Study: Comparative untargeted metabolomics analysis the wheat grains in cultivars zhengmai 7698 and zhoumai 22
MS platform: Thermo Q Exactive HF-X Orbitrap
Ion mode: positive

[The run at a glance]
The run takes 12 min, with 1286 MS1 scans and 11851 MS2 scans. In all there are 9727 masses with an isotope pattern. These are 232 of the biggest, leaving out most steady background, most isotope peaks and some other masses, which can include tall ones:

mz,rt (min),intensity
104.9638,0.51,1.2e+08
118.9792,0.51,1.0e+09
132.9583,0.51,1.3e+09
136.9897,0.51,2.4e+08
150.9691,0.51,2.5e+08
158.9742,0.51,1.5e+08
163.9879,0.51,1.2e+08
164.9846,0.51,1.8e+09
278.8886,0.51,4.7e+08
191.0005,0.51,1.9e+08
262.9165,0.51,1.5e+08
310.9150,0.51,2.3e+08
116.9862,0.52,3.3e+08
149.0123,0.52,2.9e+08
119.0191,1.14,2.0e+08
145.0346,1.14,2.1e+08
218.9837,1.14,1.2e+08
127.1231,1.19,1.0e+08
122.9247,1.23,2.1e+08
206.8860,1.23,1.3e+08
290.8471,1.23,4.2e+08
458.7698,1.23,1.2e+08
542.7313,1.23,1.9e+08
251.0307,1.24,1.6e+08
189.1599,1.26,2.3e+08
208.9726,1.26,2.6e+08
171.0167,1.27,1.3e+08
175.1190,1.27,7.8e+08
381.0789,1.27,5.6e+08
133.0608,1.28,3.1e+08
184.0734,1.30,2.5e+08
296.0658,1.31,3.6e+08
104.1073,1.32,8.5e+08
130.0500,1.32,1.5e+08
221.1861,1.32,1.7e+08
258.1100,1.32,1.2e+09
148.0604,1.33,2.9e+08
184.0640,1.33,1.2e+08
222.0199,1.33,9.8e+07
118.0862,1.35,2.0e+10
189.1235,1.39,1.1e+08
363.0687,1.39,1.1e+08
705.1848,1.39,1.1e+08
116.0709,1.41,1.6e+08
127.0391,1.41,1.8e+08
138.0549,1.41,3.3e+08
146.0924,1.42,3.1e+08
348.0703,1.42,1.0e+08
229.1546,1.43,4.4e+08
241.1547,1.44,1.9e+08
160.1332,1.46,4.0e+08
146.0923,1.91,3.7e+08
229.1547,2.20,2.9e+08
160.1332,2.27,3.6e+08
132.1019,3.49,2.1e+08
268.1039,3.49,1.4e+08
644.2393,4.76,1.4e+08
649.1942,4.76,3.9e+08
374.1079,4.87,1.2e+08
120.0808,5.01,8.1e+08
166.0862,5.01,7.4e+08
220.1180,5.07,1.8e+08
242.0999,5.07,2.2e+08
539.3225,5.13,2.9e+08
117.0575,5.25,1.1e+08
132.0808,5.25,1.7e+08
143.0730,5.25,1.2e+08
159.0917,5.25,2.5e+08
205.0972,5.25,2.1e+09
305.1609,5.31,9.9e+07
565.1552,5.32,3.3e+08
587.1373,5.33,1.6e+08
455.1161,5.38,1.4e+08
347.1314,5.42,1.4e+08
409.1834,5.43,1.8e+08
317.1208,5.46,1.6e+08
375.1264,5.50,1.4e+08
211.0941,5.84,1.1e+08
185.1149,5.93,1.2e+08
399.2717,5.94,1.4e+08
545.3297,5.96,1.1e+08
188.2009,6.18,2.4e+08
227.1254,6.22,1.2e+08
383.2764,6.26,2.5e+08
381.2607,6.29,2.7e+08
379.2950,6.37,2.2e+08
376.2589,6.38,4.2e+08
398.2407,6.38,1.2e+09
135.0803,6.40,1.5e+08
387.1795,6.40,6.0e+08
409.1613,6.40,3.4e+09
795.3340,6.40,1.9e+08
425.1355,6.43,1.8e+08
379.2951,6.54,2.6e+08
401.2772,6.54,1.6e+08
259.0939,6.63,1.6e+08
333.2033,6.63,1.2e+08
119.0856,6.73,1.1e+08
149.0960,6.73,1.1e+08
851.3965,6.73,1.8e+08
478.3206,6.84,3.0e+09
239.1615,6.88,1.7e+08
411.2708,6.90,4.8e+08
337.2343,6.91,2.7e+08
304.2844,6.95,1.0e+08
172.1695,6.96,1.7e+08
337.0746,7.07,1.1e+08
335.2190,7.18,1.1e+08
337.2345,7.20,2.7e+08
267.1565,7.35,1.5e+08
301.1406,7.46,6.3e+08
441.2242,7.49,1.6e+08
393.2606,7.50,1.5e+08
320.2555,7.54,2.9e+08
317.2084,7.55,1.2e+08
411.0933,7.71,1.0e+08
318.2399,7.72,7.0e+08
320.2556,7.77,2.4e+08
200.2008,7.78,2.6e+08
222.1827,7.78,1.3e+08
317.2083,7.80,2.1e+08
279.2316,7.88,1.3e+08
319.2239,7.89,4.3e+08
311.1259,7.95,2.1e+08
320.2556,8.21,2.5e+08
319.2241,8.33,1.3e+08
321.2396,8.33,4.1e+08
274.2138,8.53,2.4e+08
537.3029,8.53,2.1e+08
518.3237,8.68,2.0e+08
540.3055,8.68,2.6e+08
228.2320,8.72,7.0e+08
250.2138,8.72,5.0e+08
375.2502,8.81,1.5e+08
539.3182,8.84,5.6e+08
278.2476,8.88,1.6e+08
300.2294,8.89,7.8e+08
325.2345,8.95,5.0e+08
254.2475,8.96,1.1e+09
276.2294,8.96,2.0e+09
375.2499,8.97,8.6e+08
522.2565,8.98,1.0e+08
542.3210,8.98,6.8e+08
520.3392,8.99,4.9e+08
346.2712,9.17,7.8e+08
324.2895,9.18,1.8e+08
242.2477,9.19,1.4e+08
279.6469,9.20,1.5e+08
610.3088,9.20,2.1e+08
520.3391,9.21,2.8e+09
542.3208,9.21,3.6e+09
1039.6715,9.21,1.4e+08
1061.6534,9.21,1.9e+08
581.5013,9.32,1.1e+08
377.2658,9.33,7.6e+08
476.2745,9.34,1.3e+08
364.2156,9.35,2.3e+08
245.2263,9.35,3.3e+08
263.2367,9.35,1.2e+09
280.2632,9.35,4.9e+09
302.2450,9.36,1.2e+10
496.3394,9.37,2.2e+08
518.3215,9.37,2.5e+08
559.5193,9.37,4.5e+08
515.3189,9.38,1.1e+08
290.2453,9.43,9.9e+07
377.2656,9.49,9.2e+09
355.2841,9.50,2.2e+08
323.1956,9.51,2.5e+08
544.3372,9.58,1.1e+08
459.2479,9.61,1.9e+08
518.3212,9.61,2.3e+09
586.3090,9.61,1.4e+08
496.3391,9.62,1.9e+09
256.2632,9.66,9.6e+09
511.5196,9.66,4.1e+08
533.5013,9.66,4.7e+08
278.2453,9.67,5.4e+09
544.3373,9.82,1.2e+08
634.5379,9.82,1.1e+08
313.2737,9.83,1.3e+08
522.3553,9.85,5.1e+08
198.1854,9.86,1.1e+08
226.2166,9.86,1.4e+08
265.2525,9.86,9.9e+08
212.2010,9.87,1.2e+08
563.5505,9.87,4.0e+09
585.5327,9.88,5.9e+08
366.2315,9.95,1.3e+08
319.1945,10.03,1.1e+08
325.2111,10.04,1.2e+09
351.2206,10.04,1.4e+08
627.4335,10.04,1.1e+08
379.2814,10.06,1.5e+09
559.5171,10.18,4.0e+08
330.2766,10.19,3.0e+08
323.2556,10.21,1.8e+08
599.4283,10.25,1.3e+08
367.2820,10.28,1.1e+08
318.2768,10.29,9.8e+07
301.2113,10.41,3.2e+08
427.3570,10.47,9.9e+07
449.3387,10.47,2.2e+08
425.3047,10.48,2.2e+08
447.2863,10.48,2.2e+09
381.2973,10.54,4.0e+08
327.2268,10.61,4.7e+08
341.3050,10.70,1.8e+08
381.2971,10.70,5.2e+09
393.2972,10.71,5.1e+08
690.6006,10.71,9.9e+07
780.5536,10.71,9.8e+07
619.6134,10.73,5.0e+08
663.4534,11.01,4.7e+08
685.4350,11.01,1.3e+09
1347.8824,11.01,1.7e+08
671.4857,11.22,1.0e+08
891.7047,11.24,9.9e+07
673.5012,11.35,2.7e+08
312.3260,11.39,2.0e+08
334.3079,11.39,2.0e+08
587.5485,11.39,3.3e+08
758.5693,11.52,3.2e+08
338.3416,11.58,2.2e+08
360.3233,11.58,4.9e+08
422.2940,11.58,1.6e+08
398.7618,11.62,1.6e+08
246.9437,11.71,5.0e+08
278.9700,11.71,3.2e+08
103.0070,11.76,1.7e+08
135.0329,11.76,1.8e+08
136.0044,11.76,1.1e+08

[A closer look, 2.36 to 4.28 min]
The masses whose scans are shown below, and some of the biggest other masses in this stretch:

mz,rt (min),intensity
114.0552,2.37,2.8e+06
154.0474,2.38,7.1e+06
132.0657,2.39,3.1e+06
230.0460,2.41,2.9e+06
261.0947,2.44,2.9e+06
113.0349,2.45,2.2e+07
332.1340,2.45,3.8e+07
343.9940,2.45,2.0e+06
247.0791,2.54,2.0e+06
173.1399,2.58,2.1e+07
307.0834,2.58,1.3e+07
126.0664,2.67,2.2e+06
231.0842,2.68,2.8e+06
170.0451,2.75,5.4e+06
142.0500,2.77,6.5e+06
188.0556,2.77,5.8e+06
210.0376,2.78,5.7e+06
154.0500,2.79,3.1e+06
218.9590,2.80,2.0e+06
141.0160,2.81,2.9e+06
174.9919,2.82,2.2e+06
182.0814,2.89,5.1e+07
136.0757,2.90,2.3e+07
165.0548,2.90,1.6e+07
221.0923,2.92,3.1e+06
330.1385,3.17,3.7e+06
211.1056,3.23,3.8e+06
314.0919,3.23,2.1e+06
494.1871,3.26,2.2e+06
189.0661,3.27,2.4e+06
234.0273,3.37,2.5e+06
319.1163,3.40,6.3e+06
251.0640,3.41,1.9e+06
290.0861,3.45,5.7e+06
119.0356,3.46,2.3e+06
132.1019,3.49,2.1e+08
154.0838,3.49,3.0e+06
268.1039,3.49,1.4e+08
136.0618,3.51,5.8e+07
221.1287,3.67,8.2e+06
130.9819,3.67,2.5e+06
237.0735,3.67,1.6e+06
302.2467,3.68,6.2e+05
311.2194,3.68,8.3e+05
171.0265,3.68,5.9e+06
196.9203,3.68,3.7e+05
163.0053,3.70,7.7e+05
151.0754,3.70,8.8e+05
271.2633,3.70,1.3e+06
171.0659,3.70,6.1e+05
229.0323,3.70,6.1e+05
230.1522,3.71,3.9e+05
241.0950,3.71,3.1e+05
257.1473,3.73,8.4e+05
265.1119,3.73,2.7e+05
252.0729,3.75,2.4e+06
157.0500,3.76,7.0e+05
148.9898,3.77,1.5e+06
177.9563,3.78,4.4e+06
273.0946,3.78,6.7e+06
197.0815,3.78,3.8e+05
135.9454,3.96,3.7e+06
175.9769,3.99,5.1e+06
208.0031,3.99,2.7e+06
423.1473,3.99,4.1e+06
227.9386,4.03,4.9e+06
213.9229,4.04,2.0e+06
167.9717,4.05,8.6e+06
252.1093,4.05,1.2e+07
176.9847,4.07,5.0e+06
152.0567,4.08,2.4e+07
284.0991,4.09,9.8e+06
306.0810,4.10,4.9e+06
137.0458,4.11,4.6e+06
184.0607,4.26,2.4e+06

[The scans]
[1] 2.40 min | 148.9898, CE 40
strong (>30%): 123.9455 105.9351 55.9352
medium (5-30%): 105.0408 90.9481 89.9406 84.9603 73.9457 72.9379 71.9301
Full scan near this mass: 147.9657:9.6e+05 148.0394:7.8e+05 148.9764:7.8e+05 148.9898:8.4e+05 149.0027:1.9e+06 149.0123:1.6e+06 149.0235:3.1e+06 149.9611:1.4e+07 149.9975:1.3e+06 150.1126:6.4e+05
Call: Reads as inorganic or metal-containing ion. (p = 0.80) The spectrum may be mixed.

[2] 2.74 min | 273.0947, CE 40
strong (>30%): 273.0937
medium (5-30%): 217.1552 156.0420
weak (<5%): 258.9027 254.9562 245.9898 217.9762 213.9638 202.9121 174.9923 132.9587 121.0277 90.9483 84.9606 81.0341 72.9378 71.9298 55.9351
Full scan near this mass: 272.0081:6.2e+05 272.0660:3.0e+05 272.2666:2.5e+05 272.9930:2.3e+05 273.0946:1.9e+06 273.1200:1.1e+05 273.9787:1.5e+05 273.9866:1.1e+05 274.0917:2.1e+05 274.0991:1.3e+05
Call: Reads as inorganic or metal-containing ion. This scan alone may not settle the call. (p = 0.78)

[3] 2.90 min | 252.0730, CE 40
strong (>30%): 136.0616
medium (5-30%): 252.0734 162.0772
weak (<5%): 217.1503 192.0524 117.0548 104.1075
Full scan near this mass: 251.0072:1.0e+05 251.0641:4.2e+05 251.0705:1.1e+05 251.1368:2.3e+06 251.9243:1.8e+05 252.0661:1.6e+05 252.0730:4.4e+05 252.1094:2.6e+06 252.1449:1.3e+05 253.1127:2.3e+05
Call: C9H10N5O4+; most likely C9H9N5O4 as [M+H]+. No structure assigned. (p = 0.99).
Candidates for C9H9N5O4 [M+H]+, with the chance of each: 2-(6-aminopurin-9-yl)butanedioic acid, Nc1ncnc2c1ncn2C(CC(=O)O)C(=O)O, p=43% | 2-(9H-purin-6-ylamino)butanedioic acid, O=C(O)CC(Nc1ncnc2[nH]cnc12)C(=O)O, p=33% | none of these, p=24%
Assigned peaks: 162.0772 C7H8N5+ | 252.0734 C9H10N5O4+ precursor

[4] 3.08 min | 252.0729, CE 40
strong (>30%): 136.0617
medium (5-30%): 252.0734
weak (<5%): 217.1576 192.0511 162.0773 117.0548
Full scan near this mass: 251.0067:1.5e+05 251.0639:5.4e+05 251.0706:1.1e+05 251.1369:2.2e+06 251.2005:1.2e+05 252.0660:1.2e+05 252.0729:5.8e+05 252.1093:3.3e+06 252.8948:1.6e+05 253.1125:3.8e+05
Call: C9H10N5O4+; most likely C9H9N5O4 as [M+H]+. No structure assigned. (p = 0.99).
Candidates for C9H9N5O4 [M+H]+, with the chance of each: 2-(6-aminopurin-9-yl)butanedioic acid, Nc1ncnc2c1ncn2C(CC(=O)O)C(=O)O, p=43% | 2-(9H-purin-6-ylamino)butanedioic acid, O=C(O)CC(Nc1ncnc2[nH]cnc12)C(=O)O, p=33% | none of these, p=24%
Assigned peaks: 162.0773 C7H8N5+ | 252.0734 C9H10N5O4+ precursor

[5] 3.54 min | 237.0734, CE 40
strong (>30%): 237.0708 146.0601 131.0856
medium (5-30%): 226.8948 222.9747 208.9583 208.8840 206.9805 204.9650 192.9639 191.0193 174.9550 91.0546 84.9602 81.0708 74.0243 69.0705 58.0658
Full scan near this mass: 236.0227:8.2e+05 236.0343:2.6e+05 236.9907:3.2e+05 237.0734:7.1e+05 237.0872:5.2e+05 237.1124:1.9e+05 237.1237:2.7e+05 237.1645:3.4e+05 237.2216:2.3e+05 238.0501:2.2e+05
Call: Fragments with one fitting formula: 91.0546 C7H7+, 74.0243 C2H4NO2+, 69.0705 C5H9+, 58.0658 C3H8N+. No formula scored well. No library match. The spectrum may be mixed.

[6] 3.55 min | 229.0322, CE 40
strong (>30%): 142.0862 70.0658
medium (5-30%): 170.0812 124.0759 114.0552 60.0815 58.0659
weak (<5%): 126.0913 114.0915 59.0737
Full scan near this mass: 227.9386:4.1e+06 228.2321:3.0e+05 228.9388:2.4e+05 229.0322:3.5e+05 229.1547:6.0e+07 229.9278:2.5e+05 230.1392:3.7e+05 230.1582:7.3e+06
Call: No formula scored well. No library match. The spectrum may be mixed.

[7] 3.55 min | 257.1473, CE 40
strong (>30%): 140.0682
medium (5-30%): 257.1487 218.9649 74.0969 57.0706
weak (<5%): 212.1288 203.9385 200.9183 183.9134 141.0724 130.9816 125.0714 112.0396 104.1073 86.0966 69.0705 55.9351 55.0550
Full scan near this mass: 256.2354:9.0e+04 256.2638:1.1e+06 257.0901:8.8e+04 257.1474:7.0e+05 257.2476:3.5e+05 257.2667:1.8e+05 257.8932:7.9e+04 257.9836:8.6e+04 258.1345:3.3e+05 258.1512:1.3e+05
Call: Ion formula C10H22N2NaO4+; adduct and structure open. This scan alone may not settle the call. (p = 0.95) The spectrum may be mixed.
Assigned peaks: 57.0706 C4H9+ | 74.0969 C4H12N+ | 104.1073 C5H14NO+ | 140.0682 C5H11NNaO2+ | 257.1487 C10H22N2NaO4+ precursor

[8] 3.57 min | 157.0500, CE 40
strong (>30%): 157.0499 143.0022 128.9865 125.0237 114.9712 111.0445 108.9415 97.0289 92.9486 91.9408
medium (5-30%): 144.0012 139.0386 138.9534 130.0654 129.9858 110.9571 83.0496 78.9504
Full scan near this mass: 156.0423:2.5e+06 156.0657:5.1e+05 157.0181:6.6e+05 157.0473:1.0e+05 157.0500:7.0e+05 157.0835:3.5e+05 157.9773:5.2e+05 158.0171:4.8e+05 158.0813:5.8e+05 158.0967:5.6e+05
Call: Neutral losses: CH4O to 125.0237, CH2O2 to 111.0445, C2H4O2 to 97.0289. Fragments with one fitting formula: 125.0237 C6H5O3+, 111.0445 C6H7O2+, 97.0289 C5H5O2+, 83.0496 C5H7O+. No formula scored well. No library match. The spectrum may be mixed.

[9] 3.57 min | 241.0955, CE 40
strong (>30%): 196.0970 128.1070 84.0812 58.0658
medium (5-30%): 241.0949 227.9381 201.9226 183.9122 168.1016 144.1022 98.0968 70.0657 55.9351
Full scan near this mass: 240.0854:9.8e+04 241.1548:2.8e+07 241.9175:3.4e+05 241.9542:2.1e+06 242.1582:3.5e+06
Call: Fragments with one fitting formula: 144.1022 C7H14NO2+, 128.1070 C7H14NO+, 98.0968 C6H12N+, 84.0812 C5H10N+, 70.0657 C4H8N+, 58.0658 C3H8N+. Possible markers: 84.0812 (lysine or pipecolate immonium), 70.0657 (proline immonium). No formula scored well. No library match. The spectrum may be mixed.

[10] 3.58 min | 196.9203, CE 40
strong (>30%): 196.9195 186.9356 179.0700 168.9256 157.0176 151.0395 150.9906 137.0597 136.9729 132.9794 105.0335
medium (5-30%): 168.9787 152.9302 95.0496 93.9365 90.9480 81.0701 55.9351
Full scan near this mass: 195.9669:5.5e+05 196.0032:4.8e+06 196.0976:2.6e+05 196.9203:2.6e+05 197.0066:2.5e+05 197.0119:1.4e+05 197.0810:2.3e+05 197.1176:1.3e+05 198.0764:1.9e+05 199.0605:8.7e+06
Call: Neutral losses: CO to 168.9256, CO2 to 152.9302. No formula scored well. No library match. The spectrum may be mixed.

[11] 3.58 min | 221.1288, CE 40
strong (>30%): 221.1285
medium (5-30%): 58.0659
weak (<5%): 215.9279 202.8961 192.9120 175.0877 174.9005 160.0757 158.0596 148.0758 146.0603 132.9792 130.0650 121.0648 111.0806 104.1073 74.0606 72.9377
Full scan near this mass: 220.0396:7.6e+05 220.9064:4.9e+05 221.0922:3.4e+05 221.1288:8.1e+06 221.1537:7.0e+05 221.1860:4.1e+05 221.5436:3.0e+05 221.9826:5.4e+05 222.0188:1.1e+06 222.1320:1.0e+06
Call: C12H17N2O2+; most likely C12H16N2O2 as [M+H]+. No structure assigned. (p = 0.79).
Candidates for C12H16N2O2 [M+H]+, with the chance of each: O=c1cccc2n1CC1CC2CN(CO)C1, p=46% | C[N+]1([O-])CC2CC(C1)c1cccc(=O)n1C2, p=3% | none of these, p=51%
Assigned peaks: 58.0659 C3H8N+ | 74.0606 C3H8NO+ | 148.0758 C9H10NO+ | 160.0757 C10H10NO+ | 175.0877 C10H11N2O+ | 221.1285 C12H17N2O2+ precursor

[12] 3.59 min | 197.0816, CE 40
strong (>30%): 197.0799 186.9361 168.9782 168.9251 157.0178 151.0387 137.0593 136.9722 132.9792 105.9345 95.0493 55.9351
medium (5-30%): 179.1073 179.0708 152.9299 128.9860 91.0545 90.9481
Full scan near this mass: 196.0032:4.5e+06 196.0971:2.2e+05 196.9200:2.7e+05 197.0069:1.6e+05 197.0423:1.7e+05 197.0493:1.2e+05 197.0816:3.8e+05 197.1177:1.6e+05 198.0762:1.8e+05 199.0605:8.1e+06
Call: Fragments with one fitting formula: 95.0493 C6H7O+, 91.0545 C7H7+. Possible markers: 91.0545 (benzyl or tropylium). No formula scored well. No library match. The spectrum may be mixed.

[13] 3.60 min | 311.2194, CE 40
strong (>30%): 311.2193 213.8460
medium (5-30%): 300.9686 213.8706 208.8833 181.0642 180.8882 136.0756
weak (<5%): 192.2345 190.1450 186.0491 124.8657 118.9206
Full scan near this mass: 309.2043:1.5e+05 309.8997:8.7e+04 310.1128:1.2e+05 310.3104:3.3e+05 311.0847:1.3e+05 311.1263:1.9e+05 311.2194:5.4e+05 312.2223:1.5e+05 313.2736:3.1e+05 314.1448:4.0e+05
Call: Tentative composition C16H32NaO4+. This ion alone may not settle the call.

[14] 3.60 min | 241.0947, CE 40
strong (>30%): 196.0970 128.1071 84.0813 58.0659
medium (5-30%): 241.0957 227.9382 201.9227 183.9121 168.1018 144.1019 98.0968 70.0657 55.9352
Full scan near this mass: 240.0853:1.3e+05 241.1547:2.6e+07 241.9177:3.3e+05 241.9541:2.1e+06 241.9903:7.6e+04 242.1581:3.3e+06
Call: Fragments with one fitting formula: 128.1071 C7H14NO+, 98.0968 C6H12N+, 84.0813 C5H10N+, 70.0657 C4H8N+, 58.0659 C3H8N+. Possible markers: 84.0813 (lysine or pipecolate immonium), 70.0657 (proline immonium). Candidate ion formulas, none certain: C12H14N2NaO2+ 0.19. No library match. The spectrum may be mixed.

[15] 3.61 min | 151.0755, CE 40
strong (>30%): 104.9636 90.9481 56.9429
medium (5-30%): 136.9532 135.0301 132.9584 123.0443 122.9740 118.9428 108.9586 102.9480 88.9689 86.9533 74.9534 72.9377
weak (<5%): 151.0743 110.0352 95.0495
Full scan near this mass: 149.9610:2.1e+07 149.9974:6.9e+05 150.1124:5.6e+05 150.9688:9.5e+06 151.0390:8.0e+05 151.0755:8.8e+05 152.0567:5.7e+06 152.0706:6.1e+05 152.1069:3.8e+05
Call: Reads as inorganic or metal-containing ion. (p = 0.80) The spectrum may be mixed.

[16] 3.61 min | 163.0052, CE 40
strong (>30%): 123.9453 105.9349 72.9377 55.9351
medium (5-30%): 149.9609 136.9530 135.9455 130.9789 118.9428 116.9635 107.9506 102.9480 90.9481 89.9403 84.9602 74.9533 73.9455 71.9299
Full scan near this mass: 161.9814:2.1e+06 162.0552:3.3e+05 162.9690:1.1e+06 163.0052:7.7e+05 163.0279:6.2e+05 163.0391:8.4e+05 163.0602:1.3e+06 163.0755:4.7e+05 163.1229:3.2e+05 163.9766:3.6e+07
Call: Reads as inorganic or metal-containing ion. (p = 0.80) The spectrum may be mixed.

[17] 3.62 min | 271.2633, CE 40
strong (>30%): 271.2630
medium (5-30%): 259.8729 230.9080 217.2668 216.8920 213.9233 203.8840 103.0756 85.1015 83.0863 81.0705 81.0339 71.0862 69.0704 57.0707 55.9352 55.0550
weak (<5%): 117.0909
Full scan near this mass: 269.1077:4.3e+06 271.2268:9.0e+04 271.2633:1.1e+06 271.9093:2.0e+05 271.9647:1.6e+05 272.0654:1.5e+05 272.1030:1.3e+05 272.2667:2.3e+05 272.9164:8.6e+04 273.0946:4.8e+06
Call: C17H35O2+; most likely C17H34O2 as [M+H]+. No structure assigned.

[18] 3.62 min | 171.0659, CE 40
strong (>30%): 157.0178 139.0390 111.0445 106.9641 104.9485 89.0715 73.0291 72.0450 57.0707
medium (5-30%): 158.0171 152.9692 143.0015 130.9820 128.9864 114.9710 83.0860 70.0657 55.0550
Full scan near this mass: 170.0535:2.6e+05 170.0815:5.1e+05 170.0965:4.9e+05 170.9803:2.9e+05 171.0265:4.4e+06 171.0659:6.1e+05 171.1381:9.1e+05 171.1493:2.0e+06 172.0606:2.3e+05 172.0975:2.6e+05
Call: Neutral losses: CH4O to 139.0390, C2H4O2 to 111.0445. Fragments with one fitting formula: 111.0445 C6H7O2+, 89.0715 C3H9N2O+, 83.0860 C6H11+, 73.0291 C3H5O2+, 57.0707 C4H9+, 55.0550 C4H7+. No formula scored well. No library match. The spectrum may be mixed.

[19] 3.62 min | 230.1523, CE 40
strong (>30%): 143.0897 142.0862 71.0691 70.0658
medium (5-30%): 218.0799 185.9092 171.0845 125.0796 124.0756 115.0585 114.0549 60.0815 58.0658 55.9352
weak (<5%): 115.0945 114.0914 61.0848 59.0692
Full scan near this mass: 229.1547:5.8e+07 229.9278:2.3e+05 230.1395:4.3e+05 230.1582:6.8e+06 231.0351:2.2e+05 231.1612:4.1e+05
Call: Fragments with one fitting formula: 70.0658 C4H8N+, 60.0815 C3H10N+, 58.0658 C3H8N+. Possible markers: 70.0658 (proline immonium). No formula scored well. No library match. The spectrum may be mixed.

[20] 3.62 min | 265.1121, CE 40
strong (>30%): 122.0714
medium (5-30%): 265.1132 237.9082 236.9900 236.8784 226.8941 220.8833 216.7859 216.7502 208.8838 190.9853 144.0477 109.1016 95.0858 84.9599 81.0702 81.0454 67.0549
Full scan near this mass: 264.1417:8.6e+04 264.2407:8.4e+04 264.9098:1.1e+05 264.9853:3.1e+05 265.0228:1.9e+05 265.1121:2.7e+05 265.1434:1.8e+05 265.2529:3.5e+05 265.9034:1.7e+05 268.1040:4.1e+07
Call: Tentative composition C12H17N4OS+. (p = 0.89) Likely class: Diazines. The spectrum may be mixed.
Assigned peaks: 67.0549 C5H7+ | 81.0454 C4H5N2+ | 81.0702 C6H9+ | 95.0858 C7H11+ | 109.1016 C8H13+ | 122.0714 C6H8N3+ | 144.0477 C6H10NOS+ | 265.1132 C12H17N4OS+ precursor

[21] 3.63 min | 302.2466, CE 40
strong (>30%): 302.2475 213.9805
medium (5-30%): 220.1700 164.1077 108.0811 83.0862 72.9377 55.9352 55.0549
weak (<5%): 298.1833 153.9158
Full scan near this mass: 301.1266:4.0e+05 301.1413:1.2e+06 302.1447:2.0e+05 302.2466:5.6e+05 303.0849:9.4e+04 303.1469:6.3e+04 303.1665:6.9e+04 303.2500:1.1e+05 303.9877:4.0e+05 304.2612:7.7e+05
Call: Tentative composition C20H32NO+. This scan alone may not settle the call.

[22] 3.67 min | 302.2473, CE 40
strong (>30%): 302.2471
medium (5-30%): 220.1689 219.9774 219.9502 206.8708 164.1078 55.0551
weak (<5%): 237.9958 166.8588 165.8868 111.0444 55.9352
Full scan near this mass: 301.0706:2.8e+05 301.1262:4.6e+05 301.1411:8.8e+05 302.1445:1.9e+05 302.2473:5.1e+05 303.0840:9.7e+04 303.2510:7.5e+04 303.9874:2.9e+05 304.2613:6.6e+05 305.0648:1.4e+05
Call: Tentative composition C20H32NO+. This scan alone may not settle the call.

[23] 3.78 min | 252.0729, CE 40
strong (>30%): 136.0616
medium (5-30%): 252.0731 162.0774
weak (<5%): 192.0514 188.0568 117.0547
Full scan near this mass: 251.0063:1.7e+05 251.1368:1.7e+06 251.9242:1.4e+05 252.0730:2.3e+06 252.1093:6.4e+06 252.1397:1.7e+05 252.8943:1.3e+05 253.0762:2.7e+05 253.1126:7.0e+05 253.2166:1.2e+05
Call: C9H10N5O4+; most likely C9H9N5O4 as [M+H]+. No structure assigned. (p = 0.99).
Candidates for C9H9N5O4 [M+H]+, with the chance of each: 2-(6-aminopurin-9-yl)butanedioic acid, Nc1ncnc2c1ncn2C(CC(=O)O)C(=O)O, p=43% | 2-(9H-purin-6-ylamino)butanedioic acid, O=C(O)CC(Nc1ncnc2[nH]cnc12)C(=O)O, p=33% | none of these, p=24%
Assigned peaks: 162.0774 C7H8N5+ | 192.0514 C7H6N5O2+ | 252.0731 C9H10N5O4+ precursor

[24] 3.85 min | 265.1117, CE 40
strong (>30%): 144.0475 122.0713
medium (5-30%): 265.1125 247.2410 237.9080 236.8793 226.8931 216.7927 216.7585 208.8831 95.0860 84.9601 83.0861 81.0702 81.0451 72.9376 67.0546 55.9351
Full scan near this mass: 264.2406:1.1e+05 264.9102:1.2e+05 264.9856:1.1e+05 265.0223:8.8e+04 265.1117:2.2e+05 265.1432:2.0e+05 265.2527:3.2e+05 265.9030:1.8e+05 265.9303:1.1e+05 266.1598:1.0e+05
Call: Ion formula C12H17N4OS+; adduct and structure open. (p = 0.97). Likely class: Diazines.
Assigned peaks: 67.0546 C5H7+ | 81.0451 C4H5N2+ | 81.0702 C6H9+ | 83.0861 C6H11+ | 95.0860 C7H11+ | 122.0713 C6H8N3+ | 144.0475 C6H10NOS+ | 265.1125 C12H17N4OS+ precursor

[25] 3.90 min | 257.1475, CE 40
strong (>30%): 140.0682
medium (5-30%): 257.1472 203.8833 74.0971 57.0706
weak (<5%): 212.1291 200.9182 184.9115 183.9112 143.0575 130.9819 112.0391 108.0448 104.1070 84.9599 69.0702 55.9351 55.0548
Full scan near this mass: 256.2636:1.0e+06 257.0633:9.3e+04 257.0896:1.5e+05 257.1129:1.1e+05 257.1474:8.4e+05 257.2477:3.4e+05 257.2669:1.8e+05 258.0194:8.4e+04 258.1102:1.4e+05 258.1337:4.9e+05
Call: Ion formula C10H22N2NaO4+; adduct and structure open. (p = 0.97).
Assigned peaks: 57.0706 C4H9+ | 74.0971 C4H12N+ | 140.0682 C5H11NNaO2+ | 257.1472 C10H22N2NaO4+ precursor

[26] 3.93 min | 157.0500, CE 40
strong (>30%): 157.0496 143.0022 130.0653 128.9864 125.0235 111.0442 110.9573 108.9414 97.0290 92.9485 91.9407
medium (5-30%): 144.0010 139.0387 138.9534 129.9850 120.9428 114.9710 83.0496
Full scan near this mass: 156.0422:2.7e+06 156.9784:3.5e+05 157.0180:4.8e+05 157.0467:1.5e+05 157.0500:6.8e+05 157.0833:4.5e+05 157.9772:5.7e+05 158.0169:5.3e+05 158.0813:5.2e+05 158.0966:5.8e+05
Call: Tentative composition C7H9O4+. This scan alone may not settle the call. Much of the strong signal is not assigned to this ion. The spectrum may be mixed.

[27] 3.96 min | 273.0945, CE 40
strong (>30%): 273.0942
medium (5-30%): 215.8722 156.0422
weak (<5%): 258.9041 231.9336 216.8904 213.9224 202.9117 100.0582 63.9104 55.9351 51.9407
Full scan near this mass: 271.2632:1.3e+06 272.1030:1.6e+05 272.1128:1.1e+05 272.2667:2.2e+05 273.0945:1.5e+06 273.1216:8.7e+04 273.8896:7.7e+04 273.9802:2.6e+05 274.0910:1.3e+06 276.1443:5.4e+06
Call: Reads as inorganic or metal-containing ion. This scan alone may not settle the call. (p = 0.78)

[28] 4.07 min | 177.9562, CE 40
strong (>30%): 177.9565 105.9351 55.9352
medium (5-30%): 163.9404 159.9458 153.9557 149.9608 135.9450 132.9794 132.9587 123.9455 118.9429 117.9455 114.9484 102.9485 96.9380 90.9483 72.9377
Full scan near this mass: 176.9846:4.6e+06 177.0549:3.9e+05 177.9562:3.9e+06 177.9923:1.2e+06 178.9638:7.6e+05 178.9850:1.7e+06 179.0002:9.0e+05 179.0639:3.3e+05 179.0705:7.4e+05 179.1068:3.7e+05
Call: Reads as inorganic or metal-containing ion. (p = 0.80)

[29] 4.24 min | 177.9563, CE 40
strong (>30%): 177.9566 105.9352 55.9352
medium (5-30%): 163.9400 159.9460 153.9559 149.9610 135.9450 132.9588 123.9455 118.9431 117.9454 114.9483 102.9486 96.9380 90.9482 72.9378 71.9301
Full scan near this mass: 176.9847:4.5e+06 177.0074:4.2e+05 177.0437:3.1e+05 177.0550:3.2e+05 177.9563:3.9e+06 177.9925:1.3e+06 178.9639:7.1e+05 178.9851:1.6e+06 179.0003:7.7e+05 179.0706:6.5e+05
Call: Reads as inorganic or metal-containing ion. (p = 0.80)

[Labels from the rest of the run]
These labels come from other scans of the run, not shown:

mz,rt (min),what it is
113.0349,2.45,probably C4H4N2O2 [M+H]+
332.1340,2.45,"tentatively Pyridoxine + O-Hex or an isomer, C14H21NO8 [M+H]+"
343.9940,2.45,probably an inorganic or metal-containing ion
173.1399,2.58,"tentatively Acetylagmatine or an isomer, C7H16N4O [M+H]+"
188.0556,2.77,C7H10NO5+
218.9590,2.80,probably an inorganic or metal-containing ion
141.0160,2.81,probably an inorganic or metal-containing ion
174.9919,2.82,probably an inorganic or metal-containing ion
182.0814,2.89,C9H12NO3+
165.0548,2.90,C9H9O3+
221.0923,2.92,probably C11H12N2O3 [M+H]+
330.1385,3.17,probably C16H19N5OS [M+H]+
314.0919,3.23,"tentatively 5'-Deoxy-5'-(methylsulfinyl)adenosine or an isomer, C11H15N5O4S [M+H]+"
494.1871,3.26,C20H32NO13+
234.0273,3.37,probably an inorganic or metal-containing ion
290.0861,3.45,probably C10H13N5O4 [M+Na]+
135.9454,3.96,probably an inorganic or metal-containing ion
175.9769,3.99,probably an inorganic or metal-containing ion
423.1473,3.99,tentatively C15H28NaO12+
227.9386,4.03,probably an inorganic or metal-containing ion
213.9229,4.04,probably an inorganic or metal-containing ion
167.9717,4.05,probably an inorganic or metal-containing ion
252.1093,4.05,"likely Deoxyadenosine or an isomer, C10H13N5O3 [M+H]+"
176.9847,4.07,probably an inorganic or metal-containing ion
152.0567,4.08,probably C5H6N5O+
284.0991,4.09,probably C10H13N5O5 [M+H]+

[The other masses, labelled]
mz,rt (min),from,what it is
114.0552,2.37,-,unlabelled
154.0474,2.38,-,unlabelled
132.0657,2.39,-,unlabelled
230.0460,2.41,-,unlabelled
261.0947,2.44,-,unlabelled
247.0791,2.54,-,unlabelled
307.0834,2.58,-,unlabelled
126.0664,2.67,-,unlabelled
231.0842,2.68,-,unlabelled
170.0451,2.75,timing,probably [M+H-H2O]+ of the molecule that gives 188.0556 (C7H9NO5)
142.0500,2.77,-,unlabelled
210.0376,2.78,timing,probably [M+Na]+ of the molecule that gives 188.0556 (C7H9NO5)
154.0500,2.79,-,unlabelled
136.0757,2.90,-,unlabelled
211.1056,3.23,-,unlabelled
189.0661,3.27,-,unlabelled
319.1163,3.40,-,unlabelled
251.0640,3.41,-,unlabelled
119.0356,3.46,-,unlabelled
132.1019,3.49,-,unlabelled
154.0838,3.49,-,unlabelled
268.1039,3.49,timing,probably [M+H]+ of the molecule that gives 290.0861 (C10H13N5O4)
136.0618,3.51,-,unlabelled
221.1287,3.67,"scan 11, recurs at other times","probably C12H16N2O2 [M+H]+ (perhaps background, or a peak's tail)"
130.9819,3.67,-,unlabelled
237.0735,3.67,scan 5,unlabelled
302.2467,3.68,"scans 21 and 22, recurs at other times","tentatively C20H32NO+ (perhaps background, or a peak's tail)"
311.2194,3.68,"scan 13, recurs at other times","tentatively C16H32NaO4+ (perhaps background, or a peak's tail)"
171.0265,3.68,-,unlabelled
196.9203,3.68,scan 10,unlabelled
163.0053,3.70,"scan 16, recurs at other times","probably an inorganic or metal-containing ion (perhaps background, or a peak's tail)"
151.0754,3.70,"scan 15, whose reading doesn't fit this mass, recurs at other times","unlabelled (perhaps background, or a peak's tail)"
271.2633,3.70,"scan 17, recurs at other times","probably C17H34O2 [M+H]+ (perhaps background, or a peak's tail)"
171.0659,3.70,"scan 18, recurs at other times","unlabelled (perhaps background, or a peak's tail)"
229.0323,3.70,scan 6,unlabelled
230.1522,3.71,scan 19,unlabelled
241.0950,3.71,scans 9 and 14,unlabelled
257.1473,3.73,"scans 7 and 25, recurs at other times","probably C10H22N2NaO4+ (the spectrum may be mixed) (perhaps background, or a peak's tail)"
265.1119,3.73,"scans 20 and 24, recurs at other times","tentatively C12H17N4OS+ (the spectrum may be mixed) (perhaps background, or a peak's tail)"
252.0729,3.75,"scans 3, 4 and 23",probably C9H9N5O4 [M+H]+
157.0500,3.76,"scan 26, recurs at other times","tentatively C7H9O4+ (the spectrum may be mixed) (perhaps background, or a peak's tail)"
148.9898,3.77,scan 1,probably an inorganic or metal-containing ion
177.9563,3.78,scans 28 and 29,probably an inorganic or metal-containing ion
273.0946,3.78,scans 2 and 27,probably an inorganic or metal-containing ion
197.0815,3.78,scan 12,unlabelled
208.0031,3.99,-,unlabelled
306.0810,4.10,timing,probably [M+Na]+ of the molecule that gives 284.0991 (C10H13N5O5)
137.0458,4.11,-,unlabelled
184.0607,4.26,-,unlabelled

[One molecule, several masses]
- At 2.77 min, 3 masses probably come from one molecule, C7H9NO5: 188.0556 [M+H]+, 210.0376 [M+Na]+ and 170.0451 [M+H-H2O]+.
- At 3.45 min, 2 masses probably come from one molecule, C10H13N5O4: 290.0861 [M+Na]+ and 268.1039 [M+H]+.
- At 4.09 min, 2 masses probably come from one molecule, C10H13N5O5: 284.0991 [M+H]+ and 306.0810 [M+Na]+.